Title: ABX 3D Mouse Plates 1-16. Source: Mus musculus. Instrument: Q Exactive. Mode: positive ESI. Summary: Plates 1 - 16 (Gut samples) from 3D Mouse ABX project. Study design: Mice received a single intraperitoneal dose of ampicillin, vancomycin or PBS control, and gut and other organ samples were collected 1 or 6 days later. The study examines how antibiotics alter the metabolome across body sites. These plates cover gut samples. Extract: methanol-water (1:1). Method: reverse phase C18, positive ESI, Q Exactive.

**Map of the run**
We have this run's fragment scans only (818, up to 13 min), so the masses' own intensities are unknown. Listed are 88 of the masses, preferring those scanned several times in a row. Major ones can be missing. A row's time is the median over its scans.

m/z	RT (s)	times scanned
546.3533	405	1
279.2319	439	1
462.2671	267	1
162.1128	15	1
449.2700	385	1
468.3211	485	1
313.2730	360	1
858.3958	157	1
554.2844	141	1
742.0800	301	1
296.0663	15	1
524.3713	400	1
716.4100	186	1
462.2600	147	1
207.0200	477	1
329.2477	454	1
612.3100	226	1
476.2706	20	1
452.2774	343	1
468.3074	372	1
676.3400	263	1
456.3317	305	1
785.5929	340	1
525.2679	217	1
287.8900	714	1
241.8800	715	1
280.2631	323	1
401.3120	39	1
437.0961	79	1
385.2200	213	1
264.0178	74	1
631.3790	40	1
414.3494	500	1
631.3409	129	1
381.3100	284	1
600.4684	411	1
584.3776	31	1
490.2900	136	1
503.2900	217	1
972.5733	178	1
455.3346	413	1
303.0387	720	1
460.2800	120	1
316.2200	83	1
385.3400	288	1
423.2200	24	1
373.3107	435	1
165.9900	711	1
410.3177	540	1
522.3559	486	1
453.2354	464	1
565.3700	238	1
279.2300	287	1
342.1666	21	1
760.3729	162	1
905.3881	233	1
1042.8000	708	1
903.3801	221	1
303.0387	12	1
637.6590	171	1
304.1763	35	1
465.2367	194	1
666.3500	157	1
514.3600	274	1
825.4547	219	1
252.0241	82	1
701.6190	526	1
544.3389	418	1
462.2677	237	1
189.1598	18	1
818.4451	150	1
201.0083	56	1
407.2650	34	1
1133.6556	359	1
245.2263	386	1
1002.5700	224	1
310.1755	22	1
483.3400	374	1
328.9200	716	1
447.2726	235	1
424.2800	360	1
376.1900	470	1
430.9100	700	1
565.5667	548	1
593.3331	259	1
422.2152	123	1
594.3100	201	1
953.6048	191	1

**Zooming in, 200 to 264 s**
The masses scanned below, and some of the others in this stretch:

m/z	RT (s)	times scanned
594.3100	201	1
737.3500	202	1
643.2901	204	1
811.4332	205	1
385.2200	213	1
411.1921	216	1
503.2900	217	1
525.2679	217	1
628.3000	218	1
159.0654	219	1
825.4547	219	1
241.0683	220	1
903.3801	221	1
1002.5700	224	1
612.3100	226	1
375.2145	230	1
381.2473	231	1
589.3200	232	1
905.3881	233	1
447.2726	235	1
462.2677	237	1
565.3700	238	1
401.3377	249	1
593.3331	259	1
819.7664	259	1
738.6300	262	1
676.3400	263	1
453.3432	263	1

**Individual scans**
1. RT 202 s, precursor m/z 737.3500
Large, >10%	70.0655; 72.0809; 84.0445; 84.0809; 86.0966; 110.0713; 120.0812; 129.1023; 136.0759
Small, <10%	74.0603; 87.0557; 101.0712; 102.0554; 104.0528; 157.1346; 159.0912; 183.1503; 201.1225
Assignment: By mass alone: 159.0912 C10H11N2+, 136.0759 C8H10NO+, 129.1023 C6H13N2O+, 120.0812 C8H10N+, 110.0713 C5H8N3+, 102.0554 C4H8NO2+, 101.0712 C4H9N2O+, 87.0557 C3H7N2O+, 86.0966 C5H12N+, 84.0809 C5H10N+, 84.0445 C4H6NO+, 74.0603 C3H8NO+, 72.0809 C4H10N+, 70.0655 C4H8N+. Often a marker: 136.0759 (tyrosine immonium), 120.0812 (phenylalanine immonium), 110.0713 (histidine immonium); isomers are possible. Formula: undetermined. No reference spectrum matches.

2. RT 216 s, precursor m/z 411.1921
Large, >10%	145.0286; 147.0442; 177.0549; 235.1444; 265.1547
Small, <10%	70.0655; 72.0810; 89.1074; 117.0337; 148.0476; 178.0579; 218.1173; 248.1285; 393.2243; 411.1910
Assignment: Likely COc1cc(C=CC(=O)NCCCCNC(=O)C=Cc2ccc(O)cc2)ccc1O (C23H26N2O5, [M+H]+). Likely class: Cinnamic acids and derivatives.
Annotated peaks:
- 411.1910: C23H27N2O5+ precursor
- 265.1547: C14H21N2O3+
- 235.1444: C13H19N2O2+ from *NCCCCNC(=O)C=Cc1ccc(O)cc1
- 218.1173: C13H16NO2+ from *CCCCNC(=O)C=Cc1ccc(O)cc1
- 177.0549: C10H9O3+ feruloyl acylium
- 147.0442: C9H7O2+ coumaroyl acylium
- 145.0286: C9H5O2+
Chance of each structure for C23H26N2O5 [M+H]+:
- COc1cc(C=CC(=O)NCCCCNC(=O)C=Cc2ccc(O)cc2)ccc1O, p=73%
- Coumaroyl feruloylputrescine, COc1cc(C=CC(=O)N(CCCCN)C(=O)C=Cc2ccc(O)cc2)ccc1O, p=4%
- none of these, p=23%

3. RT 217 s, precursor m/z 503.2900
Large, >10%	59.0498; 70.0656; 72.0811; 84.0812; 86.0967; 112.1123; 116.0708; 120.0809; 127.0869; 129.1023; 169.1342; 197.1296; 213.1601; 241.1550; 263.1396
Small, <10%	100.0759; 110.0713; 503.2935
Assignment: By mass alone: 169.1342 C9H17N2O+, 129.1023 C6H13N2O+, 127.0869 C6H11N2O+, 120.0809 C8H10N+, 116.0708 C5H10NO2+, 112.1123 C7H14N+, 110.0713 C5H8N3+, 100.0759 C5H10NO+, 86.0967 C5H12N+, 84.0812 C5H10N+, 72.0811 C4H10N+, 70.0656 C4H8N+, 59.0498 C3H7O+. Often a marker: 120.0809 (phenylalanine immonium), 86.0967 (leucine or isoleucine immonium), 84.0812 (lysine or pipecolate immonium); isomers are possible. Ranked ion formulas (unconfirmed): C31H39N2O4+ 0.47. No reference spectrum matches.

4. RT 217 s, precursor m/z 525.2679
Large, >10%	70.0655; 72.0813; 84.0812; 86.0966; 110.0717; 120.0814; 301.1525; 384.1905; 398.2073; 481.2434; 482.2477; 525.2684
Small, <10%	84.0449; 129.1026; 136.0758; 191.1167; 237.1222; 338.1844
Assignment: Ion formula probably C26H38N4NaO6+.
Annotated peaks:
- 525.2684: C26H38N4NaO6+ precursor
- 398.2073: C22H28N3O4+
- 384.1905: C19H27N3NaO4+
- 338.1844: C18H25N3NaO2+
- 301.1525: C15H22N2NaO3+
- 237.1222: C10H18N2NaO3+
- 191.1167: C9H16N2NaO+
- 136.0758: C8H10NO+
- 129.1026: C6H13N2O+
- 120.0814: C8H10N+
- 110.0717: C5H8N3+
- 86.0966: C5H12N+
- 84.0812: C5H10N+
- 84.0449: C4H6NO+
- 72.0813: C4H10N+
- 70.0655: C4H8N+

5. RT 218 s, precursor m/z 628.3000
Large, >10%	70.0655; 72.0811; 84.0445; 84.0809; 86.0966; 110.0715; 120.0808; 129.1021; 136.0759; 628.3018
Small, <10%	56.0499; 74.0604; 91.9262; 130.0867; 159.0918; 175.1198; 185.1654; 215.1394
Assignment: By mass alone: 136.0759 C8H10NO+, 120.0808 C8H10N+, 110.0715 C5H8N3+, 86.0966 C5H12N+, 84.0809 C5H10N+, 84.0445 C4H6NO+, 74.0604 C3H8NO+, 72.0811 C4H10N+, 70.0655 C4H8N+, 56.0499 C3H6N+. Often a marker: 120.0808 (phenylalanine immonium), 110.0715 (histidine immonium), 86.0966 (leucine or isoleucine immonium); isomers are possible. Formula: undetermined. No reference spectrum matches.

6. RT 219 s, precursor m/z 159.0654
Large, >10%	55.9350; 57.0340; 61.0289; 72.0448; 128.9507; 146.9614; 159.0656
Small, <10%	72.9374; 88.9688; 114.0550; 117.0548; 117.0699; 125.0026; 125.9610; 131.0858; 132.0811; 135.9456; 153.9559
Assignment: Composition C7H11O4+; not identified further. A better scan would help confirm this.
Annotated peaks:
- 159.0656: C7H11O4+ precursor
- 117.0548: C5H9O3+ loss of C2H2O
- 61.0289: C2H5O2+ loss of C5H6O2
- 57.0340: C3H5O+
Chance of each structure:
- Glyceryl diacetate, CC(=O)OCC(CO)OC(C)=O as [M+H-H2O]+, p=15%
- (3-acetyloxy-2-hydroxypropyl) acetate, CC(=O)OCC(O)COC(C)=O as [M+H-H2O]+, p=9%
- 2-acetyloxyprop-1-enyl acetate, CC(=O)OC=C(C)OC(C)=O as [M+H]+, p=5%
- [(E)-3-acetyloxyprop-2-enyl] acetate, CC(=O)OC=CCOC(C)=O as [M+H]+, p=4%
- none of these, p=67%

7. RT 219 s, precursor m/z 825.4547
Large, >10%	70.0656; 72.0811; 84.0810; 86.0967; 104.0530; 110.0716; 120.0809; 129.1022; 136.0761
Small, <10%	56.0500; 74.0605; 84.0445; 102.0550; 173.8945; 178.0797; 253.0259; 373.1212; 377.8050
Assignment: Ion formula probably C41H61N8O10+. A better scan would help confirm this.
Annotated peaks:
- 136.0761: C8H10NO+
- 129.1022: C6H13N2O+
- 120.0809: C8H10N+
- 110.0716: C5H8N3+
- 102.0550: C4H8NO2+
- 86.0967: C5H12N+
- 84.0810: C5H10N+
- 84.0445: C4H6NO+
- 74.0605: C3H8NO+
- 72.0811: C4H10N+
- 70.0656: C4H8N+
- 56.0500: C3H6N+

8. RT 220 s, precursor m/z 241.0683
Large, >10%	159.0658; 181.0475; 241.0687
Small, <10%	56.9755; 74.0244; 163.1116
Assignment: [M+Na]+ of C9H14O6; probably triacetin, CC(=O)OCC(COC(C)=O)OC(C)=O or a near isomer.
Annotated peaks:
- 241.0687: C9H14NaO6+ precursor
- 181.0475: C7H10NaO4+ loss of C2H4O2
- 159.0658: C7H11O4+ loss of C2H3NaO2
Chance of each structure for C9H14O6 [M+Na]+:
- triacetin, CC(=O)OCC(COC(C)=O)OC(C)=O, p=49%
- dimethyl 3-acetyloxypentanedioate, COC(=O)CC(CC(=O)OC)OC(C)=O, p=5%
- none of these, p=46%

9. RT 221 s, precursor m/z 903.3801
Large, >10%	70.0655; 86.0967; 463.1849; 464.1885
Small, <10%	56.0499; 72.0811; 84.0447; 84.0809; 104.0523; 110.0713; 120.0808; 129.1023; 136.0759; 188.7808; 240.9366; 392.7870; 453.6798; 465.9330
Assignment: [2M+Na]+ of C24H28N2O6; a weak lead is Diferuloyl putrescine, COc1cc(C=CC(=O)NCCCCNC(=O)C=Cc2ccc(O)c(OC)c2)ccc1O or something close to it. Another ion of the same compound would help confirm this.
Annotated peaks:
- 136.0759: C8H10NO+
- 129.1023: C6H13N2O+
- 86.0967: C5H12N+
- 84.0809: C5H10N+
- 84.0447: C4H6NO+
- 72.0811: C4H10N+
- 70.0655: C4H8N+

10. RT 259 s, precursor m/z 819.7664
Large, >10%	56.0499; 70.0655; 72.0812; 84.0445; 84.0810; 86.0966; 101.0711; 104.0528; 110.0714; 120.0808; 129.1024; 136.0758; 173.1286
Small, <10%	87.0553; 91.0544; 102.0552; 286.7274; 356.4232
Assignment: By mass alone: 173.1286 C8H17N2O2+, 136.0758 C8H10NO+, 129.1024 C6H13N2O+, 120.0808 C8H10N+, 110.0714 C5H8N3+, 101.0711 C4H9N2O+, 87.0553 C3H7N2O+, 86.0966 C5H12N+, 84.0810 C5H10N+, 84.0445 C4H6NO+, 72.0812 C4H10N+, 70.0655 C4H8N+, 56.0499 C3H6N+. Often a marker: 136.0758 (tyrosine immonium), 120.0808 (phenylalanine immonium), 110.0714 (histidine immonium); isomers are possible. Formula: undetermined. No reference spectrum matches.

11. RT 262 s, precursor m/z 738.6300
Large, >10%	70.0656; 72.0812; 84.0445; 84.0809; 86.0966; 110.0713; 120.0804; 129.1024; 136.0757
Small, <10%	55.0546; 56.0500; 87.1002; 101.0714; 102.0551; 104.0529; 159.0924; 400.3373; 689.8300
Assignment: By mass alone: 159.0924 C10H11N2+, 136.0757 C8H10NO+, 129.1024 C6H13N2O+, 120.0804 C8H10N+, 110.0713 C5H8N3+, 102.0551 C4H8NO2+, 101.0714 C4H9N2O+, 86.0966 C5H12N+, 84.0809 C5H10N+, 84.0445 C4H6NO+, 72.0812 C4H10N+, 70.0656 C4H8N+, 56.0500 C3H6N+, 55.0546 C4H7+. Often a marker: 136.0757 (tyrosine immonium), 120.0804 (phenylalanine immonium), 110.0713 (histidine immonium); isomers are possible. Formula: undetermined. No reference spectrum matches.

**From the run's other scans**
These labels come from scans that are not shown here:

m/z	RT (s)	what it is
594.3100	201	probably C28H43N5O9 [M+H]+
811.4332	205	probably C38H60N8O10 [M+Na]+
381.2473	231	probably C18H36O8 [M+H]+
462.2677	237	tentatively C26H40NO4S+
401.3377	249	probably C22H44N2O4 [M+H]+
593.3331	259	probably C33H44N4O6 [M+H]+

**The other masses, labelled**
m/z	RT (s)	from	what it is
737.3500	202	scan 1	no label
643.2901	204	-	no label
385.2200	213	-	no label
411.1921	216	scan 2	likely COc1cc(C=CC(=O)NCCCCNC(=O)C=Cc2ccc(O)cc2)ccc1O, C23H26N2O5 [M+H]+
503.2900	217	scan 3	no label
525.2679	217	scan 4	tentatively C26H38N4NaO6+
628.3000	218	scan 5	no label
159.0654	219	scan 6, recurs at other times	probably C7H11O4+ (perhaps background, or a peak's tail)
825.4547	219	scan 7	tentatively C41H61N8O10+
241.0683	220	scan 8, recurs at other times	likely triacetin or an isomer, C9H14O6 [M+Na]+ (perhaps background, or a peak's tail)
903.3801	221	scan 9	tentatively Diferuloyl putrescine or an isomer, C24H28N2O6 [2M+Na]+
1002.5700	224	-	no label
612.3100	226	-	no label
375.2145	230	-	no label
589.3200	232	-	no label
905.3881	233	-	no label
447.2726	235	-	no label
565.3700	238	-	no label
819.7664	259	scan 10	no label
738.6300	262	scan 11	no label
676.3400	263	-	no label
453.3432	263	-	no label